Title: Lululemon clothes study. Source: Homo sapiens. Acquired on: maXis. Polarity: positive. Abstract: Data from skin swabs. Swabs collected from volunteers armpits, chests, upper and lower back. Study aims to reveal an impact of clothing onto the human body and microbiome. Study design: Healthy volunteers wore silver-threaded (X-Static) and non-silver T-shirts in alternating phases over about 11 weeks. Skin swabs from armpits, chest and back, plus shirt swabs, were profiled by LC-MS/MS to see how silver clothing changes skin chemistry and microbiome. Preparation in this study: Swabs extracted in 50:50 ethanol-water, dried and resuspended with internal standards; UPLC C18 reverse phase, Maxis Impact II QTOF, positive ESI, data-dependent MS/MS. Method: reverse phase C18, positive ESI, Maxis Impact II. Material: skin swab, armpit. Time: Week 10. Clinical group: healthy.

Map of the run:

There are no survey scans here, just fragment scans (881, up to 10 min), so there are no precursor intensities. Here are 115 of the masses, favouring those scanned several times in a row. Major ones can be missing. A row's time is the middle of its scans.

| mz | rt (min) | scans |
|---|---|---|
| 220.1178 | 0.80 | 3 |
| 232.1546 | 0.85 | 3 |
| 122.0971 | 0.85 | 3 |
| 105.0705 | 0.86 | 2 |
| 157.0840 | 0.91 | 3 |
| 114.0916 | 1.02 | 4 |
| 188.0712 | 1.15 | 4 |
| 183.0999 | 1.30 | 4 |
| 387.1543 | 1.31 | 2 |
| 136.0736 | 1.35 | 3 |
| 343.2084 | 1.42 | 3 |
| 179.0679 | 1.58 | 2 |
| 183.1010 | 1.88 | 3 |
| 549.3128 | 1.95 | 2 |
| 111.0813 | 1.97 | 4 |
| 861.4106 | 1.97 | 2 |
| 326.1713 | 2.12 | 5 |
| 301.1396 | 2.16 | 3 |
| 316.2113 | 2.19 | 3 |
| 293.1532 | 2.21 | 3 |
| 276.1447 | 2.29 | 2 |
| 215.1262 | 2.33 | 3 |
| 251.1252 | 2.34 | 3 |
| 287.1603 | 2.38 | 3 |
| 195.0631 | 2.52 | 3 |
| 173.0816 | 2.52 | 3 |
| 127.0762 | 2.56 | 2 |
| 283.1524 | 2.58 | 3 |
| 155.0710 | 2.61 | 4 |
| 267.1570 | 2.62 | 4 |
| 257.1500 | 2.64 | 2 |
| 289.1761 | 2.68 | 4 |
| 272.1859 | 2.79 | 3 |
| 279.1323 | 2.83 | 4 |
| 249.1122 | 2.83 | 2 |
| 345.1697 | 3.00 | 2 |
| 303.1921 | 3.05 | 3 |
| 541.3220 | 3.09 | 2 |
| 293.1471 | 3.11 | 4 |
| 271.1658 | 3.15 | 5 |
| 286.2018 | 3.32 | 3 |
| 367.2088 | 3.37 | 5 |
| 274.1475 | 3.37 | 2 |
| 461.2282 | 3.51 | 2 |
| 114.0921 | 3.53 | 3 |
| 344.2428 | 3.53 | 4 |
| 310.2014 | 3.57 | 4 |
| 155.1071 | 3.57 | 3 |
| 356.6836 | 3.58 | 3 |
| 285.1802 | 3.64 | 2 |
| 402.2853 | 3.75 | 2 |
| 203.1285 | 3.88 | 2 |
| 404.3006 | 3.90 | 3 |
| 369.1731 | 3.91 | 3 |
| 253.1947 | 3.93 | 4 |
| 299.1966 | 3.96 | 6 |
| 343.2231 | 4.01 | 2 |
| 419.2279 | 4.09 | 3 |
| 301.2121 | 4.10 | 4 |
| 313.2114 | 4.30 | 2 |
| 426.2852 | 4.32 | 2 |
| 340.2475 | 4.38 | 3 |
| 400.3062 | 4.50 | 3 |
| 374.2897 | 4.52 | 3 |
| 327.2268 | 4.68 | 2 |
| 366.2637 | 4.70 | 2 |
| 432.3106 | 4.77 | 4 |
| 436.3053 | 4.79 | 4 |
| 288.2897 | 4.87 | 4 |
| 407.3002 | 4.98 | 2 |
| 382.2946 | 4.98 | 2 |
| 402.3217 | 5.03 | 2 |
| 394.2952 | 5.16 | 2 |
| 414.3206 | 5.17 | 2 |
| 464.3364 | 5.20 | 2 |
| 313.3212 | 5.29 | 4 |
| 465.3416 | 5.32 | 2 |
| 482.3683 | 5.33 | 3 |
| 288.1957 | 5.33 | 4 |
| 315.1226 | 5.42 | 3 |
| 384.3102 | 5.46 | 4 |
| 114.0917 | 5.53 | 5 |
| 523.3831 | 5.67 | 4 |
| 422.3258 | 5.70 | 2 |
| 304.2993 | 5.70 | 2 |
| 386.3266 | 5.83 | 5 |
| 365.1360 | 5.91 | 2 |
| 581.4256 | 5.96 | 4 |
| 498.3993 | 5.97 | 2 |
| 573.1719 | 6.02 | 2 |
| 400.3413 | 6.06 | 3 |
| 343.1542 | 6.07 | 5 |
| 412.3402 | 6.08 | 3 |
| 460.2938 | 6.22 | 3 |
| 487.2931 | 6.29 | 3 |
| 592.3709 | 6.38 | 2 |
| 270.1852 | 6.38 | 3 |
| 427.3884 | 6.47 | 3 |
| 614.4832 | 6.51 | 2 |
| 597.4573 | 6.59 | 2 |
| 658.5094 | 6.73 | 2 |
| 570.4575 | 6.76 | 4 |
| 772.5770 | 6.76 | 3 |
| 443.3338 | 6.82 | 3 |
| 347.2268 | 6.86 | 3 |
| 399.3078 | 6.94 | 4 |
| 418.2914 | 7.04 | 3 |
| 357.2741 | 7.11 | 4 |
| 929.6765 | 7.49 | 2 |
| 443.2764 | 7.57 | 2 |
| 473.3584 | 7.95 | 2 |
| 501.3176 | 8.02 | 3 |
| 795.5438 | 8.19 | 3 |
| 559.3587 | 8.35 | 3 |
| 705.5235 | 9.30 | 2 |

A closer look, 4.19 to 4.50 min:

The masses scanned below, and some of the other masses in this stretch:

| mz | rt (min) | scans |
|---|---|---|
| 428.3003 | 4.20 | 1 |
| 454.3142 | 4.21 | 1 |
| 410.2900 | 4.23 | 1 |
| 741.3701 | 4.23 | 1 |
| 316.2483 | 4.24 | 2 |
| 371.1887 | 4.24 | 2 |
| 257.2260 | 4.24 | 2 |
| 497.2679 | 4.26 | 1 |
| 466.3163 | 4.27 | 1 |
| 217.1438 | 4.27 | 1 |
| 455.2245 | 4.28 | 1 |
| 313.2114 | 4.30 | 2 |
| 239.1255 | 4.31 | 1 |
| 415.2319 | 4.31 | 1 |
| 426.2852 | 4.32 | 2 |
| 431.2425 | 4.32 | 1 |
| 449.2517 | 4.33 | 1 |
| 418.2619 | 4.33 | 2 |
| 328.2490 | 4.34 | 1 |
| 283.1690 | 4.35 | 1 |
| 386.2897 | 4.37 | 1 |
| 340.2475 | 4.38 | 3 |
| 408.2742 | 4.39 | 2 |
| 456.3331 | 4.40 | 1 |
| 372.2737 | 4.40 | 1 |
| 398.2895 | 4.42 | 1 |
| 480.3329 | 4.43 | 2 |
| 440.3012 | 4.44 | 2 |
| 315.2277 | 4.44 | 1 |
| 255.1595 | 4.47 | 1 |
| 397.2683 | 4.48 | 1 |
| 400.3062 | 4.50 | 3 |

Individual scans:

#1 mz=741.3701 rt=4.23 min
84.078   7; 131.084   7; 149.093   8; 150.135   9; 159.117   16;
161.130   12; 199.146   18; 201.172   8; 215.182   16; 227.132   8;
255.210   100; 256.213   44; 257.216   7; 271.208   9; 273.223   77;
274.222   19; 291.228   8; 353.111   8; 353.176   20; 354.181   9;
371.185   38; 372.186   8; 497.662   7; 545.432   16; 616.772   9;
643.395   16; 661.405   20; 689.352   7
Ion C38H61O10S2+, likely [2M+H]+ of C19H30O5S; structure open. Class: Steroids and steroid derivatives. Another ion of the same compound would help confirm this.
Peaks:
131.084: C10H11+
159.117: C12H15+
255.210: C19H27+
353.111: C14H25O6S2+
643.395: C34H59O9S+ (C4H2OS lost)

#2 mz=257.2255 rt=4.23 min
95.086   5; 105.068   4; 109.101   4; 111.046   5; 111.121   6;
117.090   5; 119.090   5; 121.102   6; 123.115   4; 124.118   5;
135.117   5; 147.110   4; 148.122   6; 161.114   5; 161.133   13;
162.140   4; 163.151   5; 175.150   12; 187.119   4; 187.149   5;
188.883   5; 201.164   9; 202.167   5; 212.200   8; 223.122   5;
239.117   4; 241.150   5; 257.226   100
Ion formula probably C19H29+.

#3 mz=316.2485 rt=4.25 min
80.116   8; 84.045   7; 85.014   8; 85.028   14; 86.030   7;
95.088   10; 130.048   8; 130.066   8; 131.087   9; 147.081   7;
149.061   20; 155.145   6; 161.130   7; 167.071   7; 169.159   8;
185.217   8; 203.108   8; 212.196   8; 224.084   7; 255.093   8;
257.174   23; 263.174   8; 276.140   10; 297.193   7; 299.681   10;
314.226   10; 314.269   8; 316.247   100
acylcarnitine; CAR 10:0; C17H33NO4; [M+H]+.
Peaks:
84.045: C4H6NO+
85.028: C4H5O2+
130.048: C5H8NO3+
130.066: C9H8N+
131.087: C10H11+
147.081: C10H11O+
149.061: C9H9O2+
155.145: C10H19O+
167.071: C9H11O3+
169.159: C11H21O+
257.174: C14H25O4+ (C3H9N lost)
316.247: precursor

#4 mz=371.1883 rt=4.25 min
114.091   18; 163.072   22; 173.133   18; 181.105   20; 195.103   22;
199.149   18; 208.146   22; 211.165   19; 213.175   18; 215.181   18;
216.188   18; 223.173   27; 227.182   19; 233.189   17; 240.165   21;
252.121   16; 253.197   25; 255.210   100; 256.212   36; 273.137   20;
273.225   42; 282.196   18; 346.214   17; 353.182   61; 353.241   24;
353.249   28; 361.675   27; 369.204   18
Appears at about the same time as scan 1, and together they fit one molecule, C19H30O5S, as [2M+H]+ there and [M+H]+ here. That would make the ion C19H31O5S+.

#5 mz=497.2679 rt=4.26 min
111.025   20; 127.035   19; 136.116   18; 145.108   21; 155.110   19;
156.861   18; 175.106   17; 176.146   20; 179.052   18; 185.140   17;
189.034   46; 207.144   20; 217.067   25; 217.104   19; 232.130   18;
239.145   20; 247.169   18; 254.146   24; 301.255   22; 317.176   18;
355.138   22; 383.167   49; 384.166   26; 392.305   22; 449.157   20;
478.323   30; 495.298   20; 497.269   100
Tentatively LTD4, CCCCCC=CCC=CC=CC=CC(SCC(N)C(=O)NCC(=O)O)C(O)CCCC(=O)O or a related isomer (C25H40N2O6S, [M+H]+). A better scan would help confirm this.
Peaks:
111.025: C6H7S+
175.106: C7H15N2O3+
176.146: C9H22NS+
179.052: C10H11OS+
247.169: C16H23O2+
384.166: C22H26NO3S+
497.269: precursor

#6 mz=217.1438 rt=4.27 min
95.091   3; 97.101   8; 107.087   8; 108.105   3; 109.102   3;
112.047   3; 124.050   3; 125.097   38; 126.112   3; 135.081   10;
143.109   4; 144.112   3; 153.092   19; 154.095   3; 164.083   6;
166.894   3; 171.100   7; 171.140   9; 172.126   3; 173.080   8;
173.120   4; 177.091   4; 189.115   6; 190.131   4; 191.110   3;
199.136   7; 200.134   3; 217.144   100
Ion C11H21O4+, likely [M+H]+ of C11H20O4; structure open.
Structure candidates for C11H20O4 [M+H]+, most likely first:
10% azelaic acid monoethyl ester, CCOC(=O)CCCCCCCC(=O)O
90% something else
Peaks:
97.101: C7H13+
107.087: C8H11+
109.102: C8H13+
125.097: C8H13O+ (C3H8O3 lost)
135.081: C9H11O+
153.092: C9H13O2+
173.080: C8H13O4+ (C3H8 lost)
217.144: precursor

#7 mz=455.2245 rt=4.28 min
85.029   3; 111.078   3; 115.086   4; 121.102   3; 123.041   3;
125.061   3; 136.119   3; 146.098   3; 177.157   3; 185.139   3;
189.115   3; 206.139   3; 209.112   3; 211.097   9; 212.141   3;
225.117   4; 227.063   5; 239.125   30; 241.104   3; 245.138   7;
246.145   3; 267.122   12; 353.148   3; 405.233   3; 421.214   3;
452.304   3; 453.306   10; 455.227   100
Ion formula probably C21H36NaO9+.
Peaks:
85.029: C4H5O2+
111.078: C5H12NaO+
121.102: C9H13+
123.041: C5H8NaO2+
125.061: C7H9O2+
455.227: precursor

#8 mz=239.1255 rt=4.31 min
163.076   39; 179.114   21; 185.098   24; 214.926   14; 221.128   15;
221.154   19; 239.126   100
Elutes with scan 6, and together they fit one molecule, C11H20O4, as [M+H]+ there and [M+Na]+ here. Going by this scan only: Ion formula probably C13H19O4+. A better scan would help confirm this.

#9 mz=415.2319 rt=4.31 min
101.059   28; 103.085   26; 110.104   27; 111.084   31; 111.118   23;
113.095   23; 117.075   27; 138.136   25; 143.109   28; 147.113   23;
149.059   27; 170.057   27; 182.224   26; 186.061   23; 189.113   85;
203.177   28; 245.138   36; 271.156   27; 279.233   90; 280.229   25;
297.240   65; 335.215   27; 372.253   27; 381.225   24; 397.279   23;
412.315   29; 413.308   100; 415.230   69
Ion formula C21H35O8+; adduct and structure open. A better scan would help confirm this.

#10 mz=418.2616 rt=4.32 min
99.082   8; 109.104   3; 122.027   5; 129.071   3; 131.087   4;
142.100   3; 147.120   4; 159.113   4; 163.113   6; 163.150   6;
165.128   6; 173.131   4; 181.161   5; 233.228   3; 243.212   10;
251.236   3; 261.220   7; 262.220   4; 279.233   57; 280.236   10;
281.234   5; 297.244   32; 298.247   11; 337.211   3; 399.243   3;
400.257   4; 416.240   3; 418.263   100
Ion formula probably C21H40NO5S+.
Peaks:
99.082: C6H11O+
122.027: C3H8NO2S+
129.071: C10H9+
131.087: C10H11+
147.120: C8H19S+
163.113: C11H15O+
163.150: C12H19+
165.128: C11H17O+
173.131: C13H17+
181.161: C12H21O+
233.228: C17H29+
251.236: C17H31O+
261.220: C18H29O+
279.233: C18H31O2+
297.244: C18H33O3+
418.263: precursor

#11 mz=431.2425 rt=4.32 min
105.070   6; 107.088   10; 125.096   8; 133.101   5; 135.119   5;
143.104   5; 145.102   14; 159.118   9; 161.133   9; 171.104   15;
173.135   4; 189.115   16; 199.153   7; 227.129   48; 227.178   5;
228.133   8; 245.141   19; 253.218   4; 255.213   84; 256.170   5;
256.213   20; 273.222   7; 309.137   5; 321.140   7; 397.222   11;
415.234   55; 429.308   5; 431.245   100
Ion formula probably C25H35O6+.
Peaks:
105.070: C8H9+
125.096: C8H13O+
133.101: C10H13+
135.119: C10H15+
145.102: C11H13+
159.118: C12H15+
161.133: C12H17+
227.129: C12H19O4+
227.178: C17H23+
245.141: C12H21O5+
253.218: C16H29O2+
255.213: C19H27+
273.222: C19H29O+
309.137: C16H21O6+
431.245: precursor

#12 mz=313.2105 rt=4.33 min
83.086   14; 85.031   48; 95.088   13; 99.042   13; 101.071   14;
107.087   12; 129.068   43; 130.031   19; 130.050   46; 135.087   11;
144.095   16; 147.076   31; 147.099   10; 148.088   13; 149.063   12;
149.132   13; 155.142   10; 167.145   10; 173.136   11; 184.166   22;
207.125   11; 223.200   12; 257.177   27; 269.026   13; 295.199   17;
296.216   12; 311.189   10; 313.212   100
Ion C16H29N2O4+, likely [M+H]+ of C16H28N2O4; structure open. Class: Carboxylic acids and derivatives.
Peaks:
83.086: C6H11+
101.071: C4H9N2O+
107.087: C8H11+
129.068: C5H9N2O2+
130.050: C5H8NO3+
147.076: C5H11N2O3+
149.132: C11H17+
155.142: C10H19O+
257.177: C14H25O4+ (C2H4N2 lost)
295.199: C16H27N2O3+ (H2O lost)
313.212: precursor

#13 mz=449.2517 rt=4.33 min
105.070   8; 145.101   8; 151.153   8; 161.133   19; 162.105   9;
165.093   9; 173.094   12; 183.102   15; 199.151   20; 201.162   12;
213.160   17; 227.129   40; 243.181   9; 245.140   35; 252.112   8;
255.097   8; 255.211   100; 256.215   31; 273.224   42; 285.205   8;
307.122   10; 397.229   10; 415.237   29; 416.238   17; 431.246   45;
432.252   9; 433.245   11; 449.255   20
Ion formula probably C25H37O7+.
Peaks:
105.070: C8H9+
145.101: C11H13+
161.133: C12H17+
165.093: C10H13O2+
183.102: C10H15O3+
201.162: C15H21+
227.129: C12H19O4+
245.140: C12H21O5+
255.211: C19H27+
273.224: C19H29O+
285.205: C16H29O4+
431.246: C25H35O6+ (H2O lost)
449.255: precursor

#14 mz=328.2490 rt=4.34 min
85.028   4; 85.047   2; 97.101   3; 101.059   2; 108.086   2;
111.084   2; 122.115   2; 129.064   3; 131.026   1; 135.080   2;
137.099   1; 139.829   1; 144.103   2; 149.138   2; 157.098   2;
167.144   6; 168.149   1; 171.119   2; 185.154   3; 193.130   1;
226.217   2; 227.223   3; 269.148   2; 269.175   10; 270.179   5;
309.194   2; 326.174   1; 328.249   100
Ion formula probably C18H34NO4+. Class: Fatty Acyls.
Peaks:
85.028: C4H5O2+
97.101: C7H13+
101.059: C5H9O2+
135.080: C9H11O+
144.103: C7H14NO2+
167.144: C11H19O+
171.119: C13H15+
185.154: C11H21O2+
226.217: C14H28NO+
269.175: C15H25O4+ (C3H9N lost)
328.249: precursor

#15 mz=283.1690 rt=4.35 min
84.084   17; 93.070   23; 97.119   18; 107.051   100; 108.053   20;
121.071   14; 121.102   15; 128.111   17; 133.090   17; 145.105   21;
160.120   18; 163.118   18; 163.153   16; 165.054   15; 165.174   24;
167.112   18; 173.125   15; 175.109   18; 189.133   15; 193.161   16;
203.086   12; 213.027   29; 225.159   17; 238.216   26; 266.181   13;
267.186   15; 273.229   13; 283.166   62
Ion formula C19H23O2+; adduct and structure open. A better scan would help confirm this. Much of the strong signal is not assigned to this ion.

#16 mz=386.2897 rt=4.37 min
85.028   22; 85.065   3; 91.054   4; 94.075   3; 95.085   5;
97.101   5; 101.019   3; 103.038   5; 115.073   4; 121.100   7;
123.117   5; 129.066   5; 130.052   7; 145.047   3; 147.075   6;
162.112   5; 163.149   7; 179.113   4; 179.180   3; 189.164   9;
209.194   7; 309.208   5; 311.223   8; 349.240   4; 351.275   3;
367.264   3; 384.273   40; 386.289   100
Ion formula probably C21H40NO5+. Class: Fatty Acyls.
Peaks:
85.028: C4H5O2+
85.065: C5H9O+
91.054: C7H7+
95.085: C7H11+
97.101: C7H13+
103.038: C4H7O3+
121.100: C9H13+
123.117: C9H15+
162.112: C7H16NO3+
163.149: C12H19+
179.180: C13H23+
189.164: C14H21+
309.208: C18H29O4+
311.223: C18H31O4+ (C3H9NO lost)
386.289: precursor

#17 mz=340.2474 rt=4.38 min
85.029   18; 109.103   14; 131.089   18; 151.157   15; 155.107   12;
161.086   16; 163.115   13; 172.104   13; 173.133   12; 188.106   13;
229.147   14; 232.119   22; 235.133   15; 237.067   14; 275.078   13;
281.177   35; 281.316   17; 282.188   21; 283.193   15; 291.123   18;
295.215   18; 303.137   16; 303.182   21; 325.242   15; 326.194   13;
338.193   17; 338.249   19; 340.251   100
Ion formula probably C19H34NO4+. Much of the strong signal is not assigned to this ion.

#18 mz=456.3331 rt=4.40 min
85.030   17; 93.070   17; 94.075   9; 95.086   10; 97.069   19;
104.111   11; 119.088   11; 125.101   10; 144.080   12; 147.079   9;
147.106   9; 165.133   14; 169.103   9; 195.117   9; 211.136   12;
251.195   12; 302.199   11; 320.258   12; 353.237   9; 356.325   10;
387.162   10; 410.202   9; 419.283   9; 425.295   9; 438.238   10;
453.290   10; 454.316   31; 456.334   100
Precursor loses CH5N to 425.295. Low-mass fragments fit 95.086 C7H11+, 85.030 C4H5O2+. No confident formula. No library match.

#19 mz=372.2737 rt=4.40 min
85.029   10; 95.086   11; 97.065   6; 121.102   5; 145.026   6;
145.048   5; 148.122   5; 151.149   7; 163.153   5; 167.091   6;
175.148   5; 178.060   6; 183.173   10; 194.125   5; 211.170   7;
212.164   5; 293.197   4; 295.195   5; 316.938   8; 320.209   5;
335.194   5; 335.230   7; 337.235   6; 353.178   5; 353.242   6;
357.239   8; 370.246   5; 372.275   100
Ion formula probably C20H38NO5+.

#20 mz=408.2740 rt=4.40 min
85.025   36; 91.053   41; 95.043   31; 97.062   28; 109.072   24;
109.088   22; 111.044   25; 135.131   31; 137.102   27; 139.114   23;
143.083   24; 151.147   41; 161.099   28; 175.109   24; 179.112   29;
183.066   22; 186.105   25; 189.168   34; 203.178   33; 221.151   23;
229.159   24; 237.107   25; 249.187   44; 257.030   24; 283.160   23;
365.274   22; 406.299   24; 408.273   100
Ion formula probably C23H38NO5+. Much of the strong signal is not assigned to this ion.

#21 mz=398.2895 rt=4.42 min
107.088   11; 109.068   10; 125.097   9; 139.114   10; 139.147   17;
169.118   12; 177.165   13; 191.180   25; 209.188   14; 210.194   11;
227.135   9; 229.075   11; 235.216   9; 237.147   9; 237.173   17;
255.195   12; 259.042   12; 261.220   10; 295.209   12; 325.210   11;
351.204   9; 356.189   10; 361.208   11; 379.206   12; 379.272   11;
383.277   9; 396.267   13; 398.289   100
Ion formula probably C22H40NO5+.

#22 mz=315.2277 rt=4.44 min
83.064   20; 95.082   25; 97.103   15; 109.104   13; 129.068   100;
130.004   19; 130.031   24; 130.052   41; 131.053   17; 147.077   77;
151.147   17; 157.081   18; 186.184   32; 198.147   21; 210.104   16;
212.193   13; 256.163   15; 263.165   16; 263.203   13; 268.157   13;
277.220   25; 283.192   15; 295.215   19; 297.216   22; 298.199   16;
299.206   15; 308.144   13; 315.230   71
Ion C16H31N2O4+, likely [M+H]+ of C16H30N2O4; structure open. Class: Carboxylic acids and derivatives.
Structure candidates for C16H30N2O4 [M+H]+, most likely first:
29% 5-amino-5-oxo-2-(undecanoylamino)pentanoic acid, CCCCCCCCCCC(=O)NC(CCC(N)=O)C(=O)O
3% 5-amino-5-oxo-4-(undecanoylamino)pentanoic acid, CCCCCCCCCCC(=O)NC(CCC(=O)O)C(N)=O
68% something else
Peaks:
97.103: C7H13+
129.068: C5H9N2O2+
147.077: C5H11N2O3+
151.147: C11H19+
186.184: C11H24NO+
198.147: C11H20NO2+
297.216: C16H29N2O3+ (H2O lost)
298.199: C16H28NO4+ (NH3 lost)
315.230: precursor

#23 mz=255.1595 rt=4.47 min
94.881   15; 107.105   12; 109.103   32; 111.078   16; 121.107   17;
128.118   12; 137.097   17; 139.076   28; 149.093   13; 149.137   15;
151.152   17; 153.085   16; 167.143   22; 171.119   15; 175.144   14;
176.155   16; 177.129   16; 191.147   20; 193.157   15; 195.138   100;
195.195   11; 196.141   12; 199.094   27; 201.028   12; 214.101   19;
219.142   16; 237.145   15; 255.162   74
Ion formula probably C14H23O4+.

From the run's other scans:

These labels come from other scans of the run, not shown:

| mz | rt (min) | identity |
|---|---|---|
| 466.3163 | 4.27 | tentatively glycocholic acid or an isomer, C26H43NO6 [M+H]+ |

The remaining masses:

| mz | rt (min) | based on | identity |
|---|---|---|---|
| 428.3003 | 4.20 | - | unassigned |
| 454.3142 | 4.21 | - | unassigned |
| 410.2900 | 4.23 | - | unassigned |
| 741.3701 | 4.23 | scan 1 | probably C19H30O5S [2M+H]+ |
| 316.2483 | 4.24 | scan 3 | CAR 10:0, C17H33NO4 [M+H]+ |
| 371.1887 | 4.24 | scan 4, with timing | probably [M+H]+ of the molecule that gives 741.3701 (C19H30O5S) |
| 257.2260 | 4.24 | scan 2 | tentatively C19H29+ |
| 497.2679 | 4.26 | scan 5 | tentatively LTD4 or an isomer, C25H40N2O6S [M+H]+ |
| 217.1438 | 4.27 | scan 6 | probably C11H20O4 [M+H]+ |
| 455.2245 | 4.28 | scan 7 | tentatively C21H36NaO9+ |
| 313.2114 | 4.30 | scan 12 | probably C16H28N2O4 [M+H]+ |
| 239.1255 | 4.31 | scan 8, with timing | tentatively C13H19O4+, though it may just be [M+Na]+ of the molecule that gives 217.1438 (C11H20O4) |
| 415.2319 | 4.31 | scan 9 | probably C21H35O8+ |
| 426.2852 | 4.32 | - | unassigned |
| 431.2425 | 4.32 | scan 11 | tentatively C25H35O6+ |
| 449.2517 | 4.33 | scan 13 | tentatively C25H37O7+ |
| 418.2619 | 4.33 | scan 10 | tentatively C21H40NO5S+ |
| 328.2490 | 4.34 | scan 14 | tentatively C18H34NO4+ |
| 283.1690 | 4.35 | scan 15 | probably C19H23O2+ (the spectrum may be mixed) |
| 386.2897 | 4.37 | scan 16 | tentatively C21H40NO5+ |
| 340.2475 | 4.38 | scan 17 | tentatively C19H34NO4+ (the spectrum may be mixed) |
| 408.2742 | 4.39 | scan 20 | tentatively C23H38NO5+ (the spectrum may be mixed) |
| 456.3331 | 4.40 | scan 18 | unassigned |
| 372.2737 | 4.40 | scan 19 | tentatively C20H38NO5+ |
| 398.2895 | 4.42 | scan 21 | tentatively C22H40NO5+ |
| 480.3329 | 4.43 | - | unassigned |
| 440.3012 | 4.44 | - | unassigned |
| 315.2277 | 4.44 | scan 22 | probably C16H30N2O4 [M+H]+ |
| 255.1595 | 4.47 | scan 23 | tentatively C14H23O4+ |
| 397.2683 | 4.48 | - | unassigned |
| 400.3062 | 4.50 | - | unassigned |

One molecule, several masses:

- At 4.23 min, 2 masses probably come from one molecule, C19H30O5S: 741.3701 [2M+H]+ and 371.1887 [M+H]+.